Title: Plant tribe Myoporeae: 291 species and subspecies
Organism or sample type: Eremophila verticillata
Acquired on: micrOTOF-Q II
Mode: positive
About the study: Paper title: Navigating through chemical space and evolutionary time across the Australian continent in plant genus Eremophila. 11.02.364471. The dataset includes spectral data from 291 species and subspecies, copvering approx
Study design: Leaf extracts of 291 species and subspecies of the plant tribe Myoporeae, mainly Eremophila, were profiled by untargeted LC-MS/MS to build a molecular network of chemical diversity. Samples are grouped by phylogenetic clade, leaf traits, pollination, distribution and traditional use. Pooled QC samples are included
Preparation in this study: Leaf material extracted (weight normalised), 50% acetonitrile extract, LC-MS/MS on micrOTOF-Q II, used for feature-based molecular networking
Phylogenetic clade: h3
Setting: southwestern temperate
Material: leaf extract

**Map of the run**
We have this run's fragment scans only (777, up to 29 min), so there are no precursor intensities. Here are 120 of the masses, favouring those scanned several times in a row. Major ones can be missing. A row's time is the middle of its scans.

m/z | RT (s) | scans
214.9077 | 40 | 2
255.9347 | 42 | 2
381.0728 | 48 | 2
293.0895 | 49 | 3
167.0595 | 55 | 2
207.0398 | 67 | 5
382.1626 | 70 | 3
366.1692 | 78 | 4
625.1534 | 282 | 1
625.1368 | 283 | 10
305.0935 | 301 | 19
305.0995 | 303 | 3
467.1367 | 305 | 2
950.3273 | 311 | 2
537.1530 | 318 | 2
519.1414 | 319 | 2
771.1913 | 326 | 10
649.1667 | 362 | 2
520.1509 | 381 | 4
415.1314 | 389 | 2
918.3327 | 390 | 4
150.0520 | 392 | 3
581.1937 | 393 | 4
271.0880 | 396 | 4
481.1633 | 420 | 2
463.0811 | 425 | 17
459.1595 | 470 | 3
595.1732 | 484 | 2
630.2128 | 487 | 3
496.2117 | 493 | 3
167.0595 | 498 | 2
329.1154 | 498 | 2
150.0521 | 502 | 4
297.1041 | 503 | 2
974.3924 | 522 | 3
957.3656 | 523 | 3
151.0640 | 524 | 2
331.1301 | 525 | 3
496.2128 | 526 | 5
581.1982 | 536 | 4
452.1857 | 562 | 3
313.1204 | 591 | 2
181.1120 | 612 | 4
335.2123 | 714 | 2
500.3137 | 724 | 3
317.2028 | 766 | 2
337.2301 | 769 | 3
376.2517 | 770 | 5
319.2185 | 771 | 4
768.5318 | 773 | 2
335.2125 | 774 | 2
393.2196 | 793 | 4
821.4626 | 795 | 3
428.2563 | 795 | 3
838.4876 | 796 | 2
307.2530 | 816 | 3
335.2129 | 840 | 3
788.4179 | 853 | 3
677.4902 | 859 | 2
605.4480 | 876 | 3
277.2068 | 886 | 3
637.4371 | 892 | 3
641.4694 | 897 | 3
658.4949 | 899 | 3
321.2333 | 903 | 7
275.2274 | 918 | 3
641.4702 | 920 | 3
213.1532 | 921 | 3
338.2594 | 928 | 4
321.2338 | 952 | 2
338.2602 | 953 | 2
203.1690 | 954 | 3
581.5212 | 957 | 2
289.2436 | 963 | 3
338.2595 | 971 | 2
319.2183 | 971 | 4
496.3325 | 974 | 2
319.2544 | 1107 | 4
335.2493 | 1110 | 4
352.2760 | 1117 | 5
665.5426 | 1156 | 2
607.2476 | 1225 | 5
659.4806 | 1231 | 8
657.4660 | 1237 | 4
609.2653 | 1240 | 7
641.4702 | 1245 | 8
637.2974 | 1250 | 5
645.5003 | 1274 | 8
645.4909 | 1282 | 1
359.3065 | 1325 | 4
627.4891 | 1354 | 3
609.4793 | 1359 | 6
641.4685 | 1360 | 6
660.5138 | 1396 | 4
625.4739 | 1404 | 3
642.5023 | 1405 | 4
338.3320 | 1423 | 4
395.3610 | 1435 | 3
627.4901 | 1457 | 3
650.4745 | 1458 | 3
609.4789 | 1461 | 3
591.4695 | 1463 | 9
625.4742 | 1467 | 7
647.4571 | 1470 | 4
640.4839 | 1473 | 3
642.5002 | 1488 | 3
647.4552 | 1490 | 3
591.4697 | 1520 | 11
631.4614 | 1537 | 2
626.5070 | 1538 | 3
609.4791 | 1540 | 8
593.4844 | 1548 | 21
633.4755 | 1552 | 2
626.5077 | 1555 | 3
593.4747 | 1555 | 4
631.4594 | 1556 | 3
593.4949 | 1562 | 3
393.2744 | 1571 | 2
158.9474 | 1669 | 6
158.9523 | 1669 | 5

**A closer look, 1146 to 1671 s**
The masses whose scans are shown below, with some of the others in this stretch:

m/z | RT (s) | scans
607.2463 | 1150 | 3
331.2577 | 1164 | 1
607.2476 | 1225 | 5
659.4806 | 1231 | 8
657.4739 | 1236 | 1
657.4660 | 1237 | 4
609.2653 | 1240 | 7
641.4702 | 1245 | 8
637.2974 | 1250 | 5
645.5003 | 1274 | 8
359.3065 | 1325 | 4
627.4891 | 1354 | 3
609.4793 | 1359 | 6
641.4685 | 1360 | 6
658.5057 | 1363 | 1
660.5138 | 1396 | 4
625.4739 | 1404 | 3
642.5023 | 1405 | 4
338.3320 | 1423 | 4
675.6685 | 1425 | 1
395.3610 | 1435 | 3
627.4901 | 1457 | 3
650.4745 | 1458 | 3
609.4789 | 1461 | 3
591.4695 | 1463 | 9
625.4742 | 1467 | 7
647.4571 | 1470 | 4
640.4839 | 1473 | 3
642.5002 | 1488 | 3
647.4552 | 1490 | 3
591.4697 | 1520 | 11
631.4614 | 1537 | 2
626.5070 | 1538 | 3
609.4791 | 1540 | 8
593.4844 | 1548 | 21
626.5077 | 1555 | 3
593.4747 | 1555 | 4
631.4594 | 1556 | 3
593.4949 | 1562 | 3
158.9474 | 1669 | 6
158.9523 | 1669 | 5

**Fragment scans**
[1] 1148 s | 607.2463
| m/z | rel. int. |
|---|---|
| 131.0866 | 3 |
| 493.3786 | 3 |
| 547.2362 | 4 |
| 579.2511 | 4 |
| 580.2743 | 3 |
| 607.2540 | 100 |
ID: Ion formula probably C32H40NaO10+.
Peaks:
- 131.0866 C10H11+
- 579.2511 C31H40NaO9+
- 607.2540 C32H40NaO10+ precursor

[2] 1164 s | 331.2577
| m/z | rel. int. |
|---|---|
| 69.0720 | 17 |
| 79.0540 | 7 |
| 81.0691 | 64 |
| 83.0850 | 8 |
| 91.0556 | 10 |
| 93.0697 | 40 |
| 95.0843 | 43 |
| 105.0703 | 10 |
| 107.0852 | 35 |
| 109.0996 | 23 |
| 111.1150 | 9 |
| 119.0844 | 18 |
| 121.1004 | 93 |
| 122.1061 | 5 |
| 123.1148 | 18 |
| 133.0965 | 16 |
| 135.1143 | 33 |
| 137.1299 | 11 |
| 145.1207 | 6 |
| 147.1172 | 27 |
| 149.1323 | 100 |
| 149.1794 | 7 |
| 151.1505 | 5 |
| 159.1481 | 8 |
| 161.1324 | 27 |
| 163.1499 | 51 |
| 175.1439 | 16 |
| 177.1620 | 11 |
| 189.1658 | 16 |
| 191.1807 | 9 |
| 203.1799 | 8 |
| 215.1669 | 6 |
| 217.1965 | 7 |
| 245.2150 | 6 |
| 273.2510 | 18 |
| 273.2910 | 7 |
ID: A weak lead: FA 22:4;O, C22H36O3, [M+H-H2O]+.
Peaks:
- 79.0540 C6H7+
- 81.0691 C6H9+
- 83.0850 C6H11+
- 91.0556 C7H7+
- 93.0697 C7H9+
- 95.0843 C7H11+
- 105.0703 C8H9+
- 107.0852 C8H11+
- 109.0996 C8H13+
- 111.1150 C8H15+
- 119.0844 C9H11+
- 121.1004 C9H13+
- 145.1207 C8H17O2+
- 147.1172 C11H15+
- 149.1323 C11H17+
- 161.1324 C12H17+
- 177.1620 C13H21+
- 189.1658 C14H21+
- 191.1807 C14H23+
- 203.1799 C15H23+
- 217.1965 C16H25+

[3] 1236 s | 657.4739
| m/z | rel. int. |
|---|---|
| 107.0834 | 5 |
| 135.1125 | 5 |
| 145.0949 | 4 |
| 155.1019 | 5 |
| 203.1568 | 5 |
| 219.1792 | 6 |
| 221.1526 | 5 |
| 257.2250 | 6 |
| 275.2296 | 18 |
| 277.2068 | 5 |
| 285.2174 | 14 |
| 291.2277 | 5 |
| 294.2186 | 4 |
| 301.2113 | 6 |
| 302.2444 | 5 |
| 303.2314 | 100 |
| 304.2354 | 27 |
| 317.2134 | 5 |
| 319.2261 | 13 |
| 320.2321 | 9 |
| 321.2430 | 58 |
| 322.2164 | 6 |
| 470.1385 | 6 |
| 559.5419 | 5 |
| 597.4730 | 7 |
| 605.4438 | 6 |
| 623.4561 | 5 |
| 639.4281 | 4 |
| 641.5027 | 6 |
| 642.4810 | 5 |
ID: Ion formula probably C40H65O7+.
Peaks:
- 221.1526 C14H21O2+
- 257.2250 C19H29+
- 303.2314 C20H31O2+
- 317.2134 C20H29O3+
- 319.2261 C20H31O3+
- 321.2430 C20H33O3+
- 605.4438 C36H61O7+

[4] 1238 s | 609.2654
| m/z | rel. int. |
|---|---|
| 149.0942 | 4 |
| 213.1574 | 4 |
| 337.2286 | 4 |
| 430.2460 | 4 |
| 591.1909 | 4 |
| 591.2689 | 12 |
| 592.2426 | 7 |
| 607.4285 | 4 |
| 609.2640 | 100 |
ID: Ion formula probably C32H42NaO10+. A better scan would help confirm this.

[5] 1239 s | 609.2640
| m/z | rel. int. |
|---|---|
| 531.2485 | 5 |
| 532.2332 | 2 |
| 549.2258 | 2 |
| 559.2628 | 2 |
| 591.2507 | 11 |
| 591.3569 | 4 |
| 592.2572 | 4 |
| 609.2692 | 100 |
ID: Ion formula probably C32H42NaO10+. A better scan would help confirm this.
Peaks:
- 591.2507 C32H40NaO9+
- 609.2692 C32H42NaO10+ precursor

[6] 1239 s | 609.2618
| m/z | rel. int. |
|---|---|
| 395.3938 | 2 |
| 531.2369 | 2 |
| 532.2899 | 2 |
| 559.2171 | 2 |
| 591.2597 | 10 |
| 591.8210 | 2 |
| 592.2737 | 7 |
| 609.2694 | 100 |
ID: Ion formula probably C32H42NaO10+. A better scan would help confirm this.

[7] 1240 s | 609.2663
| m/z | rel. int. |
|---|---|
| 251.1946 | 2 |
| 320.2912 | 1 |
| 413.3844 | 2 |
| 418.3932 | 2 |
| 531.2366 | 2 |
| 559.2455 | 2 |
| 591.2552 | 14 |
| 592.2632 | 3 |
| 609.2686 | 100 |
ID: Ion formula probably C32H42NaO10+. A better scan would help confirm this.
Peaks:
- 559.2455 C28H40NaO10+
- 591.2552 C32H40NaO9+
- 609.2686 C32H42NaO10+ precursor

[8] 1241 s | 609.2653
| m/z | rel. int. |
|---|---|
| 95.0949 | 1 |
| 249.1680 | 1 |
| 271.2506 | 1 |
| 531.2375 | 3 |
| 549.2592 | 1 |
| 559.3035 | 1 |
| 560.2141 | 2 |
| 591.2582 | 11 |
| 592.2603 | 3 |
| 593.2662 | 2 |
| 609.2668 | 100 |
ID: Ion formula probably C32H42NaO10+. A better scan would help confirm this.
Peaks:
- 249.1680 C12H25O5+
- 591.2582 C32H40NaO9+
- 609.2668 C32H42NaO10+ precursor

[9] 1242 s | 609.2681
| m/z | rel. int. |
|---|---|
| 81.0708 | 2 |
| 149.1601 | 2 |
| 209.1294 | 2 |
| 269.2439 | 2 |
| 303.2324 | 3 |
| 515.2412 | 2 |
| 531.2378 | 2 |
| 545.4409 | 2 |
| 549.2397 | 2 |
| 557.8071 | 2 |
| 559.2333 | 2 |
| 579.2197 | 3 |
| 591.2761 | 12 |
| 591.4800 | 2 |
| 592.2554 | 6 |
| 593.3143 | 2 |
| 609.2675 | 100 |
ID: Ion formula probably C32H42NaO10+. A better scan would help confirm this.

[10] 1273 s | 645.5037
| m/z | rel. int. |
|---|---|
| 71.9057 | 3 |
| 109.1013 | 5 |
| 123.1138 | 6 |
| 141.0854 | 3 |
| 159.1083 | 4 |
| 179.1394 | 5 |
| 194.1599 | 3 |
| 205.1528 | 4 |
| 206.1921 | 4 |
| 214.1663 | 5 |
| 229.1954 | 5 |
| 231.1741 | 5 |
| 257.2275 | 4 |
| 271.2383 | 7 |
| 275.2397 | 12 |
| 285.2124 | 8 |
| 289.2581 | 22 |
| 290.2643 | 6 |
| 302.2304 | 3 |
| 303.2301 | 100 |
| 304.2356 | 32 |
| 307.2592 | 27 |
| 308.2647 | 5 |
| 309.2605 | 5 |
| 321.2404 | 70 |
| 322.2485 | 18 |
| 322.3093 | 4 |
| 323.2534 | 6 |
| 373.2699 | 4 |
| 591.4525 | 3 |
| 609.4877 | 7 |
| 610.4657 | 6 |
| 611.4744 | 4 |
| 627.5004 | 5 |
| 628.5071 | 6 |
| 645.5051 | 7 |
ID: Ion formula probably C40H69O6+.
Peaks:
- 109.1013 C8H13+
- 229.1954 C17H25+
- 231.1741 C16H23O+
- 275.2397 C19H31O+
- 303.2301 C20H31O2+
- 307.2592 C20H35O2+
- 309.2605 C23H33+
- 321.2404 C20H33O3+
- 609.4877 C40H65O4+
- 627.5004 C40H67O5+
- 645.5051 C40H69O6+ precursor

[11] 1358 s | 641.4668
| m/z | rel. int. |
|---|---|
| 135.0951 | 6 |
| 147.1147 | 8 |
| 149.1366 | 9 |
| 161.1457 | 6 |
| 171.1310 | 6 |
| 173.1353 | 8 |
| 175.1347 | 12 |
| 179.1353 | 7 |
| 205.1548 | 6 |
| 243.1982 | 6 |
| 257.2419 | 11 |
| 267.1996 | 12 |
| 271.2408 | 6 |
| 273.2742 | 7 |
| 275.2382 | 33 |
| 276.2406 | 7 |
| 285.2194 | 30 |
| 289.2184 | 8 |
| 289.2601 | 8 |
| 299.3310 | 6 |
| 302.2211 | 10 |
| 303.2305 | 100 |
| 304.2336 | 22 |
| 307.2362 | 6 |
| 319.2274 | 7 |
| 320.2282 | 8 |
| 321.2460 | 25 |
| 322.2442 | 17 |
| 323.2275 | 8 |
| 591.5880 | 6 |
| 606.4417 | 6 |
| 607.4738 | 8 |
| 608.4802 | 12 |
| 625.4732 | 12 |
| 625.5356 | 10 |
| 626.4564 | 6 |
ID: Ion formula probably C40H63O6+. The selected precursor is its M+2 isotope peak.

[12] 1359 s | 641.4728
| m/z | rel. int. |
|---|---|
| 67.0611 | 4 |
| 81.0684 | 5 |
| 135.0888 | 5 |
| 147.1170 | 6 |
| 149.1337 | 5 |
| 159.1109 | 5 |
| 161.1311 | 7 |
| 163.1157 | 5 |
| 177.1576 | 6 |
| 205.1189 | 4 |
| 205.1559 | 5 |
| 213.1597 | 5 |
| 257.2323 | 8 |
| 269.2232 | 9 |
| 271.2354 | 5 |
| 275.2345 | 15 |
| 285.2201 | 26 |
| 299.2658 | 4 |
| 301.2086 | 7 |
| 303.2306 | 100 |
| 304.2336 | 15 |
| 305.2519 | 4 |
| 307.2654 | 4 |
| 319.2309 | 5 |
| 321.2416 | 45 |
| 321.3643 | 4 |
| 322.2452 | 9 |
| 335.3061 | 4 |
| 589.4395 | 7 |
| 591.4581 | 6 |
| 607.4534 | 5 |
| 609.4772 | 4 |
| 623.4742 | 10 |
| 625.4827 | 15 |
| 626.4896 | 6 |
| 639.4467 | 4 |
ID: Ion formula probably C40H65O6+.
Peaks:
- 81.0684 C6H9+
- 147.1170 C11H15+
- 149.1337 C11H17+
- 161.1311 C12H17+
- 269.2232 C20H29+
- 275.2345 C19H31O+
- 285.2201 C20H29O+
- 303.2306 C20H31O2+
- 307.2654 C20H35O2+
- 321.2416 C20H33O3+
- 589.4395 C36H61O6+
- 591.4581 C36H63O6+

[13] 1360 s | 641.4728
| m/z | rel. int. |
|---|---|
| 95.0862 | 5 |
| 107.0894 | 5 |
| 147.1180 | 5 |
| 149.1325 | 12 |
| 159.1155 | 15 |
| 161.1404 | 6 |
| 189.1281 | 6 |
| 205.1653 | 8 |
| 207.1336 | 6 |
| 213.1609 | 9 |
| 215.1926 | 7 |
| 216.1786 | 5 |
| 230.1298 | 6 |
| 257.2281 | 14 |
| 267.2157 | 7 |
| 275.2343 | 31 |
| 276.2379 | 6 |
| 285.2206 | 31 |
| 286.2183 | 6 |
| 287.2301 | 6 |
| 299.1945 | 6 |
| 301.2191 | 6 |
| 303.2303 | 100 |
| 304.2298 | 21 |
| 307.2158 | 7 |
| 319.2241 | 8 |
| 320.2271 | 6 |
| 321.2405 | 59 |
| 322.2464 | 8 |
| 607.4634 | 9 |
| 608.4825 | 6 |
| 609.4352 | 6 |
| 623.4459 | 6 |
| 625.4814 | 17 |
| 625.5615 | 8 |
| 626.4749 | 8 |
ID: Ion formula probably C40H65O6+.
Peaks:
- 95.0862 C7H11+
- 147.1180 C11H15+
- 149.1325 C11H17+
- 159.1155 C12H15+
- 189.1281 C13H17O+
- 257.2281 C19H29+
- 275.2343 C19H31O+
- 285.2206 C20H29O+
- 301.2191 C20H29O2+
- 303.2303 C20H31O2+
- 319.2241 C20H31O3+
- 321.2405 C20H33O3+

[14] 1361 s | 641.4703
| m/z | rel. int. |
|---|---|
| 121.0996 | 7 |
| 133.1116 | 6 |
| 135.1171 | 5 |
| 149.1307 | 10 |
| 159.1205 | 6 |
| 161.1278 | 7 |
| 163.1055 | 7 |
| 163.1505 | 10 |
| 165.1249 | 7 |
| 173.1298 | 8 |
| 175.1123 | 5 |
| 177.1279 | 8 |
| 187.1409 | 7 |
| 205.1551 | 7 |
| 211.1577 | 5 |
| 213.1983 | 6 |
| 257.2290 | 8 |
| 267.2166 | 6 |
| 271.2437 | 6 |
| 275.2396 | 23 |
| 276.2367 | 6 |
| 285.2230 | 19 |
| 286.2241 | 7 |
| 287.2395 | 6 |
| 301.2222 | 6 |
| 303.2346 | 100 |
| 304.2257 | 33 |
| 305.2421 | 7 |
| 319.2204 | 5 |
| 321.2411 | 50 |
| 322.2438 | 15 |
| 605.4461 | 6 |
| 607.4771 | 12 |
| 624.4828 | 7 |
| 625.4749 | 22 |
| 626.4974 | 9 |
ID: Ion formula probably C40H65O6+. A better scan would help confirm this.
Peaks:
- 121.0996 C9H13+
- 135.1171 C10H15+
- 149.1307 C11H17+
- 175.1123 C12H15O+
- 177.1279 C12H17O+
- 257.2290 C19H29+
- 271.2437 C20H31+
- 275.2396 C19H31O+
- 285.2230 C20H29O+
- 287.2395 C20H31O+
- 303.2346 C20H31O2+
- 321.2411 C20H33O3+

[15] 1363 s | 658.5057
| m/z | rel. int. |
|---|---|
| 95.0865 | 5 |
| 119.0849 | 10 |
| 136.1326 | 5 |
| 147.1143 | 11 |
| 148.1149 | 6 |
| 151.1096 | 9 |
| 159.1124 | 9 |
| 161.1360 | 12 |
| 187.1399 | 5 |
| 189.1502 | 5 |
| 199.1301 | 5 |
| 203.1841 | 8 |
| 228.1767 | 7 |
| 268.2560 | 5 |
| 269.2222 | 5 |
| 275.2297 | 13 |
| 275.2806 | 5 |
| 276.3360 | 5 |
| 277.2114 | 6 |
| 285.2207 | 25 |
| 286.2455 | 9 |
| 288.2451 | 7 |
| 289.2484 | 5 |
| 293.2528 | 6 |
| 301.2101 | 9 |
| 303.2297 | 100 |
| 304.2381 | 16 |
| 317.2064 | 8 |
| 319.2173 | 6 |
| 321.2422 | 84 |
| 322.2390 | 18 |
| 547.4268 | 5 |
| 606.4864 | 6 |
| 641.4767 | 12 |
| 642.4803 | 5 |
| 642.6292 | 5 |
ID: Ion formula probably C40H68NO6+.
Peaks:
- 95.0865 C7H11+
- 119.0849 C9H11+
- 228.1767 C16H22N+
- 285.2207 C20H29O+
- 303.2297 C20H31O2+
- 321.2422 C20H33O3+
- 322.2390 C19H32NO3+
- 641.4767 C40H65O6+

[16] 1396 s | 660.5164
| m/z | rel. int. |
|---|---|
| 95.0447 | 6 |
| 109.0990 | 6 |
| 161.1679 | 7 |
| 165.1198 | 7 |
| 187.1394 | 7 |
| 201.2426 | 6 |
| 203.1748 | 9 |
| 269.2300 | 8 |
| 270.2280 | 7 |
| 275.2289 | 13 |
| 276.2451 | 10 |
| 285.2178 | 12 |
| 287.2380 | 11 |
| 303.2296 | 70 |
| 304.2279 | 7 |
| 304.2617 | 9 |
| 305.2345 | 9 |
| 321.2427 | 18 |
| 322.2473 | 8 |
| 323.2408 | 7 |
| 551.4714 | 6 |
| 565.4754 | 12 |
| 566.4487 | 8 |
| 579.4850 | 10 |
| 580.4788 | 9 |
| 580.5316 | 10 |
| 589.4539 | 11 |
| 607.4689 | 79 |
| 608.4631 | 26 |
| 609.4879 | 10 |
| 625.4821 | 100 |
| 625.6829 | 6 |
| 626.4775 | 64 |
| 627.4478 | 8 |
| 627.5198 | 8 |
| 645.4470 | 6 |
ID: Ion formula probably C40H70NO6+.
Peaks:
- 285.2178 C20H29O+
- 287.2380 C20H31O+
- 303.2296 C20H31O2+
- 304.2279 C19H30NO2+
- 304.2617 C20H34NO+
- 321.2427 C20H33O3+
- 323.2408 C16H35O6+
- 551.4714 C34H63O5+
- 565.4754 C35H65O5+
- 589.4539 C40H61O3+
- 607.4689 C40H63O4+
- 608.4631 C39H62NO4+
- 625.4821 C40H65O5+
- 626.4775 C39H64NO5+

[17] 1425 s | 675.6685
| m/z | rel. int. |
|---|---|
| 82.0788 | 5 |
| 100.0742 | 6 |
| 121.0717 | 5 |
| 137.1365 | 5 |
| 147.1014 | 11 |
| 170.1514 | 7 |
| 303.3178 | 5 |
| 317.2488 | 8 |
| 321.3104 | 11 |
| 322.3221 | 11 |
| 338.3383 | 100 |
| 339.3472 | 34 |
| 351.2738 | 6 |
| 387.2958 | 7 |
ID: Ion formula probably C44H87N2O2+. This ion alone may not settle the call.
Peaks:
- 100.0742 C5H10NO+
- 317.2488 C21H33O2+
- 338.3383 C22H44NO+

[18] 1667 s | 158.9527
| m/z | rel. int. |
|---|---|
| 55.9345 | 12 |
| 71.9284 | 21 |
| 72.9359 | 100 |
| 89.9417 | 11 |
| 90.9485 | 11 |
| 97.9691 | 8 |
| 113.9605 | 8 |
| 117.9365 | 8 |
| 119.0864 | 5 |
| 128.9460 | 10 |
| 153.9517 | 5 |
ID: Likely inorganic or metal-containing ion.

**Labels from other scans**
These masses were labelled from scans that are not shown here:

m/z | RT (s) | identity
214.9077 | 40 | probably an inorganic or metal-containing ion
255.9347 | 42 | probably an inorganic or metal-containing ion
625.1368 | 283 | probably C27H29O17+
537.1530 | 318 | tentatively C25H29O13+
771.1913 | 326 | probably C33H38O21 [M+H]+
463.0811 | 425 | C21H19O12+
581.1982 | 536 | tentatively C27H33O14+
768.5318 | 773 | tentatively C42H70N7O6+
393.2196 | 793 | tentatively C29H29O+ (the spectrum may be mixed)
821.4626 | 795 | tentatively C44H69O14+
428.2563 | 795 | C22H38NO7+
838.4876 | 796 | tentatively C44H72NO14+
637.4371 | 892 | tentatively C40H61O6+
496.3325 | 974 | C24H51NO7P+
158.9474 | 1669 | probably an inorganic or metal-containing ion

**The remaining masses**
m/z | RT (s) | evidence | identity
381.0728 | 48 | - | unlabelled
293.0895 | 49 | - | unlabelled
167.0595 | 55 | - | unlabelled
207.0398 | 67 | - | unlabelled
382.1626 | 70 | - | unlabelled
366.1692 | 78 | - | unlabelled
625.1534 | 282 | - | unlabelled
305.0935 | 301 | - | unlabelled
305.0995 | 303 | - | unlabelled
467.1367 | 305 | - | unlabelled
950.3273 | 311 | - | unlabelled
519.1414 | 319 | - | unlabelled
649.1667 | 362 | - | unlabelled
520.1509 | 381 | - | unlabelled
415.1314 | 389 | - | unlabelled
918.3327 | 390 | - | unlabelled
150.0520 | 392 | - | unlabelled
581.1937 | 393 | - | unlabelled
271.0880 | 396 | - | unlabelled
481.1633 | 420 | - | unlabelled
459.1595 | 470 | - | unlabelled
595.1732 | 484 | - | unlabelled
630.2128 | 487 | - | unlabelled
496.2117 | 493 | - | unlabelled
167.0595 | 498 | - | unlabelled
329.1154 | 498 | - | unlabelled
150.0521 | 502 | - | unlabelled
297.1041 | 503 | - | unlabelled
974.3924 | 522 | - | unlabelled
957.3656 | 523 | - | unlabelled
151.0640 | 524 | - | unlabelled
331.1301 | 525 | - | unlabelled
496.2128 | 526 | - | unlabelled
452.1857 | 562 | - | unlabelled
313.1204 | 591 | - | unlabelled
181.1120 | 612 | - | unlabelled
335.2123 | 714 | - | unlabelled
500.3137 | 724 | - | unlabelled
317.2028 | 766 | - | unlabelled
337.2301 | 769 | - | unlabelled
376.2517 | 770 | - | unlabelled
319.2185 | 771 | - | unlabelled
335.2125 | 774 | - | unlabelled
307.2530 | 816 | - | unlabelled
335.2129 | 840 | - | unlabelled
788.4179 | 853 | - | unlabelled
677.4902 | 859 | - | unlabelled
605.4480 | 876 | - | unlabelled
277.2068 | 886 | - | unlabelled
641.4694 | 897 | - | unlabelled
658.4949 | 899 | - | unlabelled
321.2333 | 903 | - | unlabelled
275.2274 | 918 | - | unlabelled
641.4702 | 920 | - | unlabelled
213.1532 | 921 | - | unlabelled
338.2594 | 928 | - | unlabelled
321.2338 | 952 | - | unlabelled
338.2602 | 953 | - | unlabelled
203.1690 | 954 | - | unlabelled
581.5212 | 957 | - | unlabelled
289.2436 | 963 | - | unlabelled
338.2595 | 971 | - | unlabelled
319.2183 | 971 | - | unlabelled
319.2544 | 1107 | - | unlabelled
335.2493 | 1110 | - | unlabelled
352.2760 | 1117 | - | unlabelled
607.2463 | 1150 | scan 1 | tentatively C32H40NaO10+
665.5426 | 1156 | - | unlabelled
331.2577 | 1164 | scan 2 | tentatively FA 22:4;O, C22H36O3 [M+H-H2O]+
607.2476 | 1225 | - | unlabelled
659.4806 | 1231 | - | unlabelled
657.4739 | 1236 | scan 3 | tentatively C40H65O7+
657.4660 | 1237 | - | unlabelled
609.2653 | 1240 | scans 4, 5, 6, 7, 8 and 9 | tentatively C32H42NaO10+
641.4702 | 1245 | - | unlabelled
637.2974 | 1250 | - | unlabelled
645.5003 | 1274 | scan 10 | tentatively C40H69O6+
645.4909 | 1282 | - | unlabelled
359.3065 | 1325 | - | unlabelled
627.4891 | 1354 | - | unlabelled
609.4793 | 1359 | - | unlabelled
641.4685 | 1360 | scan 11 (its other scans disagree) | perhaps an isotope peak of C40H63O6+
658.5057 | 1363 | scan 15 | tentatively C40H68NO6+
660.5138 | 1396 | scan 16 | tentatively C40H70NO6+
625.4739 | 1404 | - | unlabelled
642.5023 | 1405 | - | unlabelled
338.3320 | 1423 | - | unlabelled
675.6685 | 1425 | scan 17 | tentatively C44H87N2O2+
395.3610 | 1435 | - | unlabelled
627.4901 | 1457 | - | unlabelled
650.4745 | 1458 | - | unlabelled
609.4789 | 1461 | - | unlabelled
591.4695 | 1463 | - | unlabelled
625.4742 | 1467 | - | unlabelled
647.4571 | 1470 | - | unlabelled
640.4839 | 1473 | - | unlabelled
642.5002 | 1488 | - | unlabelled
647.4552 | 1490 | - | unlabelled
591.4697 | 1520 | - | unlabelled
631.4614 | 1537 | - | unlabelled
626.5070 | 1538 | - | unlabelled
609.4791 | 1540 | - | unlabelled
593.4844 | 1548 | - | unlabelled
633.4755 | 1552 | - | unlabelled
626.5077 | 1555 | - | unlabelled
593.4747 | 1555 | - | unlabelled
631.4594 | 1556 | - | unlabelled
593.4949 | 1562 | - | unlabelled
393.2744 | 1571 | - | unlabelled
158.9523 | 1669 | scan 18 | probably an inorganic or metal-containing ion